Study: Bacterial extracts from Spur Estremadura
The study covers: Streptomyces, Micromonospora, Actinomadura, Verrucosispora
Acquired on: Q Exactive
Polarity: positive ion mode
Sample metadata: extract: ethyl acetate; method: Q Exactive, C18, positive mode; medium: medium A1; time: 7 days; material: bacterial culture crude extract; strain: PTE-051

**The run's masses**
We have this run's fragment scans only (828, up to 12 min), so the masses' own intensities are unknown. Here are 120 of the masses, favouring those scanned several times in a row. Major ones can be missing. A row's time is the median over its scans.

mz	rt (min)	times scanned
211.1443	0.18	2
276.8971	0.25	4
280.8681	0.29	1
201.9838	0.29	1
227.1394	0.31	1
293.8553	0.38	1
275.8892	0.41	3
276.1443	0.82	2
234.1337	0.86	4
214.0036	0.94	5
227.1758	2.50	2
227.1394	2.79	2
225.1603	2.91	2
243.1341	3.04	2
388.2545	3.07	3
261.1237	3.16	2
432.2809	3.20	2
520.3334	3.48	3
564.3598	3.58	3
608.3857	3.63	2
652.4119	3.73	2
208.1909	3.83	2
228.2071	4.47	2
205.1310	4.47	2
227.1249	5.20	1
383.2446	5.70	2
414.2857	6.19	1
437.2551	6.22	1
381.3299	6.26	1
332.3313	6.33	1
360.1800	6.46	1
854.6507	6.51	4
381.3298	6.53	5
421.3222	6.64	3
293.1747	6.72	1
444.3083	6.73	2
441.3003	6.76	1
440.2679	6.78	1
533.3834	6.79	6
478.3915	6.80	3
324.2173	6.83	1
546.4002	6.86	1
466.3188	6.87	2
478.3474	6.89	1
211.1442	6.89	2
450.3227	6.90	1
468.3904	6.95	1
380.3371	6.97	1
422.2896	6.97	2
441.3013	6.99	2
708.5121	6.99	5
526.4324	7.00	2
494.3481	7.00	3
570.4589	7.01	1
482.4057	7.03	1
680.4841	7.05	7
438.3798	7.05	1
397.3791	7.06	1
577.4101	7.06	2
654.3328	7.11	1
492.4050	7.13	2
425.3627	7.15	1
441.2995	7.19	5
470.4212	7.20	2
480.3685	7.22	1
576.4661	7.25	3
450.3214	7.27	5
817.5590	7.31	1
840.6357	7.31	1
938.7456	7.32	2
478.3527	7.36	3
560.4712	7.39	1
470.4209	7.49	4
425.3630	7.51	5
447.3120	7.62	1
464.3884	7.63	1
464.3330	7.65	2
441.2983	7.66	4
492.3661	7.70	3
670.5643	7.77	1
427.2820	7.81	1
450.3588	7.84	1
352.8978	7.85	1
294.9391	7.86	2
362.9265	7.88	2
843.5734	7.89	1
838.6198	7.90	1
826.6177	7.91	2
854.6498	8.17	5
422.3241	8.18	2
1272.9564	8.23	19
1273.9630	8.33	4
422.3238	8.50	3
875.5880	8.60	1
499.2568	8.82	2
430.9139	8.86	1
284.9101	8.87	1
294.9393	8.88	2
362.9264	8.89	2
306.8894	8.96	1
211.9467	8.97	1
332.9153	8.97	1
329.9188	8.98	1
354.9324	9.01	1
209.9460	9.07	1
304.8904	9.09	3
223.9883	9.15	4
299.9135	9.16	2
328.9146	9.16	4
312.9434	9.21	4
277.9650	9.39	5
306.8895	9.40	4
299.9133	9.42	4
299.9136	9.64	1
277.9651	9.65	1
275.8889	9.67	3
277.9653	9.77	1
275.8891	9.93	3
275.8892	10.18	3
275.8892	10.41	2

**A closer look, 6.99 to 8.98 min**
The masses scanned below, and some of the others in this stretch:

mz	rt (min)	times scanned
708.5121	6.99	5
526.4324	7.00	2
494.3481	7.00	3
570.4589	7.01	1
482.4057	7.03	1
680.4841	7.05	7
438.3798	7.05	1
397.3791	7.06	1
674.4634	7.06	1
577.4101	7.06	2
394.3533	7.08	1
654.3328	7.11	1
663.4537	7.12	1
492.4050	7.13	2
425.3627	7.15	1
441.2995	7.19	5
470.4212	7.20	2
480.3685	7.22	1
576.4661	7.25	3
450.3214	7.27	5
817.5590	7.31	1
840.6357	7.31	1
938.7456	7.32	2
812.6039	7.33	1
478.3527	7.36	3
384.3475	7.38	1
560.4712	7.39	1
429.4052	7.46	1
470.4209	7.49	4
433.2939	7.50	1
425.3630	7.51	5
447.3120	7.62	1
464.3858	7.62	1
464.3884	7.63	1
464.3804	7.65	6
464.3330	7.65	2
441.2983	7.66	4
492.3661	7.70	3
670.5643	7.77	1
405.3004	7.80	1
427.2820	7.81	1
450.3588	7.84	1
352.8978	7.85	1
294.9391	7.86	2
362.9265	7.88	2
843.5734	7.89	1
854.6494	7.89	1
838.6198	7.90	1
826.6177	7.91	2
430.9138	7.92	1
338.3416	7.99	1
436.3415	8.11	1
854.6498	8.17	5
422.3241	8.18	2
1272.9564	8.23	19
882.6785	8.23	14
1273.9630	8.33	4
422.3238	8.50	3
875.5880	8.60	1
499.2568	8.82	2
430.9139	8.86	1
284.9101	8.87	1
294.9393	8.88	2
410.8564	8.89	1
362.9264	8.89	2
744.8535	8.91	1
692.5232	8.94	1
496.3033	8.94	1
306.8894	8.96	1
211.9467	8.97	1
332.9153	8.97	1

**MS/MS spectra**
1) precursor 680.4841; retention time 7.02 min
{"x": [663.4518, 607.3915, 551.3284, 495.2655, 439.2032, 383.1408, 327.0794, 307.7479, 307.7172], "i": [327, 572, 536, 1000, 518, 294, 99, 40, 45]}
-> [M+NH4]+ of C42H63O4P, probably Tris(2,4-di-tert-butylphenyl)phosphate, CC(C)(C)c1ccc(OP(=O)(Oc2ccc(C(C)(C)C)cc2C(C)(C)C)Oc2ccc(C(C)(C)C)cc2C(C)(C)C)c(C(C)(C)C)c1. Likely class: Organic phosphoric acids and derivatives.
Possible structures for C42H63O4P [M+NH4]+ (probability): 0.75 Tris(2,4-di-tert-butylphenyl)phosphate, CC(C)(C)c1ccc(OP(=O)(Oc2ccc(C(C)(C)C)cc2C(C)(C)C)Oc2ccc(C(C)(C)C)cc2C(C)(C)C)c(C(C)(C)C)c1; 0.25 none of these
Peak assignments: m/z 383.1408 C22H24O4P+; m/z 439.2032 C26H32O4P+; m/z 495.2655 C30H40O4P+; m/z 551.3284 C34H48O4P+; m/z 607.3915 C38H56O4P+; m/z 663.4518 C42H64O4P+

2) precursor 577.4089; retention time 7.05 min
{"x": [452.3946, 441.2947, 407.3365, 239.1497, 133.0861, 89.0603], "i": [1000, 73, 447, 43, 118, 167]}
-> By mass alone: 133.0861 C6H13O3+, 89.0603 C4H9O2+. No confident formula. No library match.

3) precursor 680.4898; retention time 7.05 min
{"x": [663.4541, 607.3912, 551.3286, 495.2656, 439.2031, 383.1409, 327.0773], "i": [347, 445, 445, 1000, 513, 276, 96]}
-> Best ion formula, uncertain: C33H71NNaO11+. This ion alone may not settle the call.

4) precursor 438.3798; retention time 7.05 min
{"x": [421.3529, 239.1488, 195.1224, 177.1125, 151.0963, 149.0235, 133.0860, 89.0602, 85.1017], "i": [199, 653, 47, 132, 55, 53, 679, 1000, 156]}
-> Ion C23H52NO6+, likely [M+NH4]+ of C23H48O6; structure open. Likely class: Organooxygen compounds.
Peak assignments: m/z 85.1017 C6H13+; m/z 151.0963 C6H15O4+; m/z 195.1224 C8H19O5+; m/z 239.1488 C10H23O6+; m/z 421.3529 C23H49O6+

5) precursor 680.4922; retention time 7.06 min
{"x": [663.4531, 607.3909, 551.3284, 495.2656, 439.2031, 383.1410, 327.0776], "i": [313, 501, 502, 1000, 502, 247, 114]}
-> Best ion formula, uncertain: C33H71NNaO11+. This ion alone may not settle the call.

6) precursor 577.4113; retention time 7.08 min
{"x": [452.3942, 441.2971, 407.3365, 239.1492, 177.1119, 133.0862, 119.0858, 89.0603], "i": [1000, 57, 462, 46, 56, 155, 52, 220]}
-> By mass alone: 133.0862 C6H13O3+, 119.0858 C9H11+, 89.0603 C4H9O2+. No confident formula. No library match.

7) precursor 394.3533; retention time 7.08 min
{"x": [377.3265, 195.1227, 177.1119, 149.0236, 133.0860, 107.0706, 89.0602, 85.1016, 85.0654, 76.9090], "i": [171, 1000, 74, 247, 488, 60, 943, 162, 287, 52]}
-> Ion C21H48NO5+, likely [M+NH4]+ of C21H44O5; structure open. Likely class: Organooxygen compounds.
Possible structures for C21H44O5 [M+NH4]+ (probability): 0.13 2-[2-[2-(2-tridecoxyethoxy)ethoxy]ethoxy]ethanol, CCCCCCCCCCCCCOCCOCCOCCOCCO; 0.06 2-[2-[2-(2-tridecan-7-yloxyethoxy)ethoxy]ethoxy]ethanol, CCCCCCC(CCCCCC)OCCOCCOCCOCCO; 0.04 CCCCCCCCCCCC(C)OCCOCCOCCOCCO (in silico); 0.77 none of these
Peak assignments: m/z 85.0654 C5H9O+; m/z 85.1016 C6H13+; m/z 107.0706 C4H11O3+; m/z 195.1227 C8H19O5+; m/z 377.3265 C21H45O5+

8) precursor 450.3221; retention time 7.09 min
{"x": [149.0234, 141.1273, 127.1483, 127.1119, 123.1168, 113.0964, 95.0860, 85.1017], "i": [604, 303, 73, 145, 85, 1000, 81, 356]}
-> Ion C26H44NO5+, likely [M+NH4]+ of C26H40O5; structure open. Likely class: Benzene and substituted derivatives.
Peak assignments: m/z 85.1017 C6H13+; m/z 95.0860 C7H11+; m/z 113.0964 C7H13O+; m/z 123.1168 C9H15+; m/z 127.1119 C8H15O+; m/z 127.1483 C9H19+; m/z 141.1273 C9H17O+; m/z 149.0234 C8H5O3+

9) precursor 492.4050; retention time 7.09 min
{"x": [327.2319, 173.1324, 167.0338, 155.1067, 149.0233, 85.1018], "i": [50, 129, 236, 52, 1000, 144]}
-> Best ion formula, uncertain: C30H54NO4+. This scan alone may not settle the call.
Possible structures for C30H50O4 [M+NH4]+ (probability): 0.12 Diundecyl phthalate, CCCCCCCCCCCOC(=O)c1ccccc1C(=O)OCCCCCCCCCCC; 0.88 none of these
Peak assignments: m/z 85.1018 C6H13+; m/z 149.0233 C8H5O3+; m/z 155.1067 C9H15O2+; m/z 167.0338 C8H7O4+; m/z 173.1324 C13H17+

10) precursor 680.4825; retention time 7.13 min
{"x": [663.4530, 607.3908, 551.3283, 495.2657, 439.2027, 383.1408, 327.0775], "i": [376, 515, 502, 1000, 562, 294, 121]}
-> [M+NH4]+ of C42H63O4P, probably Tris(2,4-di-tert-butylphenyl)phosphate, CC(C)(C)c1ccc(OP(=O)(Oc2ccc(C(C)(C)C)cc2C(C)(C)C)Oc2ccc(C(C)(C)C)cc2C(C)(C)C)c(C(C)(C)C)c1. Likely class: Organic phosphoric acids and derivatives.
Possible structures for C42H63O4P [M+NH4]+ (probability): 0.75 Tris(2,4-di-tert-butylphenyl)phosphate, CC(C)(C)c1ccc(OP(=O)(Oc2ccc(C(C)(C)C)cc2C(C)(C)C)Oc2ccc(C(C)(C)C)cc2C(C)(C)C)c(C(C)(C)C)c1; 0.25 none of these
Peak assignments: m/z 327.0775 C18H16O4P+; m/z 383.1408 C22H24O4P+; m/z 439.2027 C26H32O4P+; m/z 495.2657 C30H40O4P+; m/z 551.3283 C34H48O4P+; m/z 607.3908 C38H56O4P+; m/z 663.4530 C42H64O4P+

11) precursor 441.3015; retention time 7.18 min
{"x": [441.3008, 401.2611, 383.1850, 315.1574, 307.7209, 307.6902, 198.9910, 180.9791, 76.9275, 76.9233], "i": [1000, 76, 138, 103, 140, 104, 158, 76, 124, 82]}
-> Best ion formula, uncertain: C28H41O4+. This scan alone may not settle the call.

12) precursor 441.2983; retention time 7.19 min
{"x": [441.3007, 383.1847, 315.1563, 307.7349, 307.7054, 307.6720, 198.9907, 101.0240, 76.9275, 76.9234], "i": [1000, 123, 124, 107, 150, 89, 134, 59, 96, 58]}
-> Best ion formula, uncertain: C28H41O4+. This scan alone may not settle the call.

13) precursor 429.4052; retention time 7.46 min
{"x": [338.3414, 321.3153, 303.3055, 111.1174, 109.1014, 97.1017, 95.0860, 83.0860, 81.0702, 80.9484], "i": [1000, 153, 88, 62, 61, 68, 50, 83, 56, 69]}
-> Composition C25H53N2O3+; not identified further.
Peak assignments: m/z 81.0702 C6H9+; m/z 83.0860 C6H11+; m/z 95.0860 C7H11+; m/z 97.1017 C7H13+; m/z 109.1014 C8H13+; m/z 111.1174 C8H15+; m/z 303.3055 C22H39+; m/z 321.3153 C22H41O+; m/z 338.3414 C22H44NO+

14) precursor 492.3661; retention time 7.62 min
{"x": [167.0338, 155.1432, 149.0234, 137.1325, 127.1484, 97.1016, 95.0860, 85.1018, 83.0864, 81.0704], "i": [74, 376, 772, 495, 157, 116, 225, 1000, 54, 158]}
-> By mass alone: 155.1432 C10H19O+, 137.1325 C10H17+, 127.1484 C9H19+, 97.1016 C7H13+, 95.0860 C7H11+, 85.1018 C6H13+, 83.0864 C6H11+, 81.0704 C6H9+. No confident formula. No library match.

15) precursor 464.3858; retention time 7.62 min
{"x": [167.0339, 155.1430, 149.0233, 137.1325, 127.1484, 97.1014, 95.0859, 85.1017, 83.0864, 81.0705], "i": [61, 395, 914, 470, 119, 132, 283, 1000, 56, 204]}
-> By mass alone: 137.1325 C10H17+, 127.1484 C9H19+, 97.1014 C7H13+, 95.0859 C7H11+, 85.1017 C6H13+, 83.0864 C6H11+, 81.0705 C6H9+. Tentative formulas, best first: C25H55NO4P+, score 0.14. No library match.

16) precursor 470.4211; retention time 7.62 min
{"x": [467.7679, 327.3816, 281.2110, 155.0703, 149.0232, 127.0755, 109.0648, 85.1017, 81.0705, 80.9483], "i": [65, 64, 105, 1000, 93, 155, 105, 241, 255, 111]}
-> Ion C28H56NO4+, likely [M+NH4]+ of C28H52O4; structure open. Likely class: Fatty Acyls.
Possible structures for C28H52O4 [M+NH4]+ (probability): 0.21 CC(C)CCCCCCCCOC(=O)C1CCCCC1C(=O)OCCCCCCC(C)C; 0.11 bis(8-methylnonyl) cyclohexane-1,2-dicarboxylate, CC(C)CCCCCCCOC(=O)C1CCCCC1C(=O)OCCCCCCCC(C)C; 0.05 1-O-nonyl 2-O-undecyl cyclohexane-1,2-dicarboxylate, CCCCCCCCCCCOC(=O)C1CCCCC1C(=O)OCCCCCCCCC; 0.04 CCCCCCCCCCCOC(=O)C1CCCCC1C(=O)OCCCCCCC(C)C; 0.59 none of these
Peak assignments: m/z 81.0705 C6H9+; m/z 85.1017 C6H13+; m/z 109.0648 C7H9O+; m/z 127.0755 C7H11O2+; m/z 155.0703 C8H11O3+

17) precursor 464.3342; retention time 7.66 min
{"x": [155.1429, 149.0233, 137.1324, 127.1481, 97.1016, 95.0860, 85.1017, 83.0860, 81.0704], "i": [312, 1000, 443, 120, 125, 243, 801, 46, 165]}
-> By mass alone: 137.1324 C10H17+, 127.1481 C9H19+, 97.1016 C7H13+, 95.0860 C7H11+, 85.1017 C6H13+, 81.0704 C6H9+. No confident formula. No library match.

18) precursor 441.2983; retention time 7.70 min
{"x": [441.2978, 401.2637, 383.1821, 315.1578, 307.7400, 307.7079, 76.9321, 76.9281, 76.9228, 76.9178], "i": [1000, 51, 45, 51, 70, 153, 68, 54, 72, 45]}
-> Best ion formula, uncertain: C26H42NaO4+. This scan alone may not settle the call.

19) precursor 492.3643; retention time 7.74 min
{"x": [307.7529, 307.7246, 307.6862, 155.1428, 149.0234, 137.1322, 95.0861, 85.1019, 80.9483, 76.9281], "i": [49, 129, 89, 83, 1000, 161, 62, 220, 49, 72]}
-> By mass alone: 137.1322 C10H17+, 95.0861 C7H11+, 85.1019 C6H13+. No confident formula. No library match.

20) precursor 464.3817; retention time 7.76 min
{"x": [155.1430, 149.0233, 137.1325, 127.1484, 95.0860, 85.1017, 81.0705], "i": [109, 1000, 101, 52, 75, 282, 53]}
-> By mass alone: 137.1325 C10H17+, 127.1484 C9H19+, 95.0860 C7H11+, 85.1017 C6H13+, 81.0705 C6H9+. No confident formula. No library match.

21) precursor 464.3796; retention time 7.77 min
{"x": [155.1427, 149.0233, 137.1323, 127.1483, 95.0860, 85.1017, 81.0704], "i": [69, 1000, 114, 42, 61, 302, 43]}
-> By mass alone: 137.1323 C10H17+, 95.0860 C7H11+, 85.1017 C6H13+. No confident formula. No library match.

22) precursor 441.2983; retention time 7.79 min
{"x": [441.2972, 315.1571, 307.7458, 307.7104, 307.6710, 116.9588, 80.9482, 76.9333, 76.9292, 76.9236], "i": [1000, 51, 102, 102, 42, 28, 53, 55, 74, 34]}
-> Best ion formula, uncertain: C26H42NaO4+. This scan alone may not settle the call.

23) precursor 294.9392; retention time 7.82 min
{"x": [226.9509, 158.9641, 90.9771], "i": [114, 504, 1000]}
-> Reads as salt cluster ion.

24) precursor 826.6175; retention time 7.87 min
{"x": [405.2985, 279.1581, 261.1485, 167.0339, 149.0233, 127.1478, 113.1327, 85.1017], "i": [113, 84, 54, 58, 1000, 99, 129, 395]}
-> Tentatively 2-O-(6-methylheptyl) 1-O-nonyl benzene-1,2-dicarboxylate, CCCCCCCCCOC(=O)c1ccccc1C(=O)OCCCCCC(C)C or a related isomer (C25H40O4, [2M+NH4]+). Likely class: Benzene and substituted derivatives. This ion alone may not settle the call.
Peak assignments: m/z 85.1017 C6H13+; m/z 113.1327 C8H17+; m/z 127.1478 C9H19+; m/z 149.0233 C8H5O3+; m/z 167.0339 C8H7O4+; m/z 261.1485 C16H21O3+; m/z 279.1581 C16H23O4+; m/z 405.2985 C25H41O4+

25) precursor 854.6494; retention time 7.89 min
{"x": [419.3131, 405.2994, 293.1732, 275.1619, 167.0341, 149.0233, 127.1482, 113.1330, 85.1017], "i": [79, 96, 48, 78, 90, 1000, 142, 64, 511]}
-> Tentatively Diisononyl phthalate, CC(C)CCCCCCOC(=O)c1ccccc1C(=O)OCCCCCCC(C)C or a related isomer (C26H42O4, [2M+NH4]+). This ion alone may not settle the call.
Peak assignments: m/z 85.1017 C6H13+; m/z 113.1330 C8H17+; m/z 127.1482 C9H19+; m/z 149.0233 C8H5O3+; m/z 167.0341 C8H7O4+; m/z 405.2994 C25H41O4+

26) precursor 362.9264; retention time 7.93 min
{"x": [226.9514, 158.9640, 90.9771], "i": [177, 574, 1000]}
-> Reads as salt cluster ion.

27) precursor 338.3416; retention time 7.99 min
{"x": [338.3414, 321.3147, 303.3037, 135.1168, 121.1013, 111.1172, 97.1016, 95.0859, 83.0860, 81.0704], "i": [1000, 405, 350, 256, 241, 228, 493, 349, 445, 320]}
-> Ion C22H44NO+, likely [M+H]+ of C22H43NO; structure open. Likely class: Fatty Acyls.
Peak assignments: m/z 81.0704 C6H9+; m/z 83.0860 C6H11+; m/z 95.0859 C7H11+; m/z 97.1016 C7H13+; m/z 111.1172 C8H15+; m/z 121.1013 C9H13+; m/z 135.1168 C10H15+; m/z 303.3037 C22H39+; m/z 321.3147 C22H41O+; m/z 338.3414 precursor

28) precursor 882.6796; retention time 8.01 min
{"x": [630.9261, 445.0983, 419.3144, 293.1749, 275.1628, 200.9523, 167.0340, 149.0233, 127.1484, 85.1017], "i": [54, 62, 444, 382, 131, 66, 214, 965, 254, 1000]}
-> By mass alone: 127.1484 C9H19+, 85.1017 C6H13+. No confident formula. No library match.

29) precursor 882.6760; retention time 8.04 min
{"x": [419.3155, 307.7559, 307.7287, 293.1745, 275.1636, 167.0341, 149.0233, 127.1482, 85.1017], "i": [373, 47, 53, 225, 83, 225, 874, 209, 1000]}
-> By mass alone: 127.1482 C9H19+, 85.1017 C6H13+. No confident formula. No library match.

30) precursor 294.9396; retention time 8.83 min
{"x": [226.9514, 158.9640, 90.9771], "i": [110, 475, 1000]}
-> Reads as salt cluster ion.

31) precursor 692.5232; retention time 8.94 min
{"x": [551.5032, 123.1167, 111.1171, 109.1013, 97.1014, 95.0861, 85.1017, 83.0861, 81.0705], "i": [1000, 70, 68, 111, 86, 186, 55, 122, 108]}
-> phosphatidylethanolamine; PE 32:0; C37H74NO8P; [M+H]+.
Peak assignments: m/z 81.0705 C6H9+; m/z 83.0861 C6H11+; m/z 85.1017 C6H13+; m/z 95.0861 C7H11+; m/z 97.1014 C7H13+; m/z 109.1013 C8H13+; m/z 111.1171 C8H15+; m/z 123.1167 C9H15+; m/z 551.5032 C35H67O4+

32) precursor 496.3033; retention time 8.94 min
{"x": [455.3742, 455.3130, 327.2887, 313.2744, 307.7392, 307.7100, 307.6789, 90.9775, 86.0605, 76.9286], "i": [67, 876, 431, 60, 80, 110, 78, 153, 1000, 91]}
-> Best ion formula, uncertain: C23H47NO8P+.
Possible structures for C23H46NO8P [M+H]+ (probability): 0.39 CCCCCCCCCCCCCCCC(=O)OCC(O)COP(=O)(O)OCCNC(C)=O; 0.61 none of these
Peak assignments: m/z 86.0605 C4H8NO+; m/z 313.2744 C19H37O3+; m/z 327.2887 C20H39O3+

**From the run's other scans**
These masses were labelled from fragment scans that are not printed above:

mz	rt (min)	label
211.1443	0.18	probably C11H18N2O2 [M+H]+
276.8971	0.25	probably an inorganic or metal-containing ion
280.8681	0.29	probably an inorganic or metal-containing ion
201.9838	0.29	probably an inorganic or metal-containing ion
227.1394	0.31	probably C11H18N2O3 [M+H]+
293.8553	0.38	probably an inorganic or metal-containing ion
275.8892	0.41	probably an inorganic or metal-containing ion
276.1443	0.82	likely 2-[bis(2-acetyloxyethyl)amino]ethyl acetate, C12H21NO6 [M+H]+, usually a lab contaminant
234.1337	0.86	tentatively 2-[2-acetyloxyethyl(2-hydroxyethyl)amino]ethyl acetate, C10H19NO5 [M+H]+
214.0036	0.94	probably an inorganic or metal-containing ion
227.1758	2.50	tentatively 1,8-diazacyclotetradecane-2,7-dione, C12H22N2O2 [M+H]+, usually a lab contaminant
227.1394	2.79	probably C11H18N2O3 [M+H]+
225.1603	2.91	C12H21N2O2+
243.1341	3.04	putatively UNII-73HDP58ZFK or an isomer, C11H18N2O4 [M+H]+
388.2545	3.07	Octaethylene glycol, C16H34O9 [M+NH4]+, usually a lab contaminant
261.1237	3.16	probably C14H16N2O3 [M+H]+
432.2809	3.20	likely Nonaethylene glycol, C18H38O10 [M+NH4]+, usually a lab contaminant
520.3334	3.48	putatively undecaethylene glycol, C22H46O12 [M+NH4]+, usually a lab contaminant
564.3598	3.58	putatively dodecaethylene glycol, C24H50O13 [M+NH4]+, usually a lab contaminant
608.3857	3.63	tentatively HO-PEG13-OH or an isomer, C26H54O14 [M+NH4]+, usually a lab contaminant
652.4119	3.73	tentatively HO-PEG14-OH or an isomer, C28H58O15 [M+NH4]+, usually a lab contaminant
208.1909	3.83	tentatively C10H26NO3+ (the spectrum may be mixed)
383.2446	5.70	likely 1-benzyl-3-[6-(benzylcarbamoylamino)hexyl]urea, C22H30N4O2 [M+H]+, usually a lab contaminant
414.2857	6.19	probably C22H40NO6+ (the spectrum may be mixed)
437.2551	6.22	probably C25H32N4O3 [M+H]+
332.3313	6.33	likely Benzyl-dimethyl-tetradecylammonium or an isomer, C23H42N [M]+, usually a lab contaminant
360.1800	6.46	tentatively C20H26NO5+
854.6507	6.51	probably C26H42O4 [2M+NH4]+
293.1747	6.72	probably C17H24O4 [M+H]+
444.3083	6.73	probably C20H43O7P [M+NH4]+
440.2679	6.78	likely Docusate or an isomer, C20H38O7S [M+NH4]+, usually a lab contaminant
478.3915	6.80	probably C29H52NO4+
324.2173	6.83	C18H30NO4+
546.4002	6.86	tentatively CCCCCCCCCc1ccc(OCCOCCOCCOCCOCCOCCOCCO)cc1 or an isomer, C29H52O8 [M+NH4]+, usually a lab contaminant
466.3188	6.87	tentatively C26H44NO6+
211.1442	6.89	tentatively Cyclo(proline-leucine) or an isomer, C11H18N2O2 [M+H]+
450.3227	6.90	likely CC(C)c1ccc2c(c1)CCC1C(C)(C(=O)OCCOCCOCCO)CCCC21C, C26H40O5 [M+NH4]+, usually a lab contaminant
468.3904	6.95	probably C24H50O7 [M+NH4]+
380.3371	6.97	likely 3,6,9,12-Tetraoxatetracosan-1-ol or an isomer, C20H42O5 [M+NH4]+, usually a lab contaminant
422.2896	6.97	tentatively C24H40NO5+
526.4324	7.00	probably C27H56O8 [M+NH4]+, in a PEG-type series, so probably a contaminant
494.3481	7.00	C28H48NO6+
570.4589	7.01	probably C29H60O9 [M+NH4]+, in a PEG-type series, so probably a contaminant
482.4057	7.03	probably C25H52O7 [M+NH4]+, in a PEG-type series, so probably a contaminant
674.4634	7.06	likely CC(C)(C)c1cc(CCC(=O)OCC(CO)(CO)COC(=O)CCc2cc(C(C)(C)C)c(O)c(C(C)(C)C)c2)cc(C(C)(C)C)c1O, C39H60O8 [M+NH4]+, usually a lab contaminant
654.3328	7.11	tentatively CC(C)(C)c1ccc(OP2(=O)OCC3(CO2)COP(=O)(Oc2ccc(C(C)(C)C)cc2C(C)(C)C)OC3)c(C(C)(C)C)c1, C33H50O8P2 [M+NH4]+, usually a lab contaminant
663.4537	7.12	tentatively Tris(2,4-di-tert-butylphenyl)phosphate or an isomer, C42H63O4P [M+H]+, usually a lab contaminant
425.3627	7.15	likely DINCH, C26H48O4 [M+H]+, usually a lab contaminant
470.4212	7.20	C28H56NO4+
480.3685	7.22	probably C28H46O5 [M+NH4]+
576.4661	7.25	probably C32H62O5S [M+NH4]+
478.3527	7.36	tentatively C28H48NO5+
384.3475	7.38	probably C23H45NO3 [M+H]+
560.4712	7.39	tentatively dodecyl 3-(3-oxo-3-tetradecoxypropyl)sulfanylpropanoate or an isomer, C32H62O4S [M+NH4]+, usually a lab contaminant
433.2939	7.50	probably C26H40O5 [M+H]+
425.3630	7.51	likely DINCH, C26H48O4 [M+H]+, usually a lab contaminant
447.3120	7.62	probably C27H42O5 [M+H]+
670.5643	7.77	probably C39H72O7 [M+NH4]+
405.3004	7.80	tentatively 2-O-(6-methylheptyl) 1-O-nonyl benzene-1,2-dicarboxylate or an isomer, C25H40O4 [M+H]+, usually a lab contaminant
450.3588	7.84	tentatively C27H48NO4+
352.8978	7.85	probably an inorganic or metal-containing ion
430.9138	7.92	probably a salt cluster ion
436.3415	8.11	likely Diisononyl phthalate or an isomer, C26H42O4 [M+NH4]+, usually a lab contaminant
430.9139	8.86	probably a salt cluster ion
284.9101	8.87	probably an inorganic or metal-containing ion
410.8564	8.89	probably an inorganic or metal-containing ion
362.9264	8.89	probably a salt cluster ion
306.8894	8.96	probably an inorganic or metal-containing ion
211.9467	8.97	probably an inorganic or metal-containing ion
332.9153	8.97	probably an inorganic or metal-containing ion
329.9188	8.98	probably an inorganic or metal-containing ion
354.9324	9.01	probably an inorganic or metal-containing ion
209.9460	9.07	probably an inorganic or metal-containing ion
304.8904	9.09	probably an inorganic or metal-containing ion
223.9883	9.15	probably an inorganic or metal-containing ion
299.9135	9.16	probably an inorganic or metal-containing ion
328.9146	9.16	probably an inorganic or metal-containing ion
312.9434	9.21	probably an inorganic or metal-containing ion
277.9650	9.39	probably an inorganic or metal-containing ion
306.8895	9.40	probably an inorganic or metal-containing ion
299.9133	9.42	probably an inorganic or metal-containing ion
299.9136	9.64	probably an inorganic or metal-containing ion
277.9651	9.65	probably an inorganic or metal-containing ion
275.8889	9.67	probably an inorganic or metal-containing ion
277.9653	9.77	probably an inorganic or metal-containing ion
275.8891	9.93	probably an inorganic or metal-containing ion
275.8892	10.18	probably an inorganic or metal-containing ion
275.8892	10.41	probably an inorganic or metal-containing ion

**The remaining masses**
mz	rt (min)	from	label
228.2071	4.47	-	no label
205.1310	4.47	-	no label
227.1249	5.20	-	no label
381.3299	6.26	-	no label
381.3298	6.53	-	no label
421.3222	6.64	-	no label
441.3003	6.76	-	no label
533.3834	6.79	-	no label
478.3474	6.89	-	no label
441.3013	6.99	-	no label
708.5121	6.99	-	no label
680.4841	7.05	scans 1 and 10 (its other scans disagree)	likely Tris(2,4-di-tert-butylphenyl)phosphate, C42H63O4P [M+NH4]+, usually a lab contaminant
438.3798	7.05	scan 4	probably C23H48O6 [M+NH4]+, in a PEG-type series, so probably a contaminant
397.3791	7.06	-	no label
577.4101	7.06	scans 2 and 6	no label
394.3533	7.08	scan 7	probably C21H44O5 [M+NH4]+, in a PEG-type series, so probably a contaminant
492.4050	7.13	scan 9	tentatively C30H54NO4+
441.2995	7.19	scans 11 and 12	tentatively C28H41O4+
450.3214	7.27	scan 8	probably C26H40O5 [M+NH4]+
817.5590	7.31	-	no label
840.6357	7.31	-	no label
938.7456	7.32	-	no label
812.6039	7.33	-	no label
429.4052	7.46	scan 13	C25H53N2O3+
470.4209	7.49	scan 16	probably C28H52O4 [M+NH4]+
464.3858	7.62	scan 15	no label
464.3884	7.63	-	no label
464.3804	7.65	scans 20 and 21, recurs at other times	no label (perhaps background, or a peak's tail)
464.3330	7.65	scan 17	no label
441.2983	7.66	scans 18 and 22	tentatively C26H42NaO4+
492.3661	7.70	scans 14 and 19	no label
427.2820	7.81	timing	probably [M+Na]+ of the molecule that gives 405.3004 (C25H40O4), usually a lab contaminant
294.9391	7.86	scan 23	probably a salt cluster ion
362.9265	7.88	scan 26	probably a salt cluster ion
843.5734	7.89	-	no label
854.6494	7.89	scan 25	tentatively Diisononyl phthalate or an isomer, C26H42O4 [2M+NH4]+, usually a lab contaminant
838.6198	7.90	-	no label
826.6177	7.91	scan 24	tentatively 2-O-(6-methylheptyl) 1-O-nonyl benzene-1,2-dicarboxylate or an isomer, C25H40O4 [2M+NH4]+, usually a lab contaminant
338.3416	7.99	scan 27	probably C22H43NO [M+H]+
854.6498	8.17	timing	probably [2M+NH4]+ of the molecule that gives 436.3415 (likely Diisononyl phthalate or an isomer), usually a lab contaminant
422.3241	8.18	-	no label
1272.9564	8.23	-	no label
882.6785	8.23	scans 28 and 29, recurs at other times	no label (perhaps background, or a peak's tail)
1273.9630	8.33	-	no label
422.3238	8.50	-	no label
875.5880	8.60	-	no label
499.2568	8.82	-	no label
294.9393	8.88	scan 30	probably a salt cluster ion
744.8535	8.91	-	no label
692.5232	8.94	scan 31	PE 32:0, C37H74NO8P [M+H]+
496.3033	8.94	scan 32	tentatively C23H47NO8P+

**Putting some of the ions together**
- At 7.80 min, 2 masses probably come from one molecule, tentatively 2-O-(6-methylheptyl) 1-O-nonyl benzene-1,2-dicarboxylate or an isomer (C25H40O4), usually a lab contaminant: 405.3004 [M+H]+ and 427.2820 [M+Na]+.
- At 8.11 min, 2 masses probably come from one molecule, likely Diisononyl phthalate or an isomer (C26H42O4), usually a lab contaminant: 436.3415 [M+NH4]+ and 854.6498 [2M+NH4]+.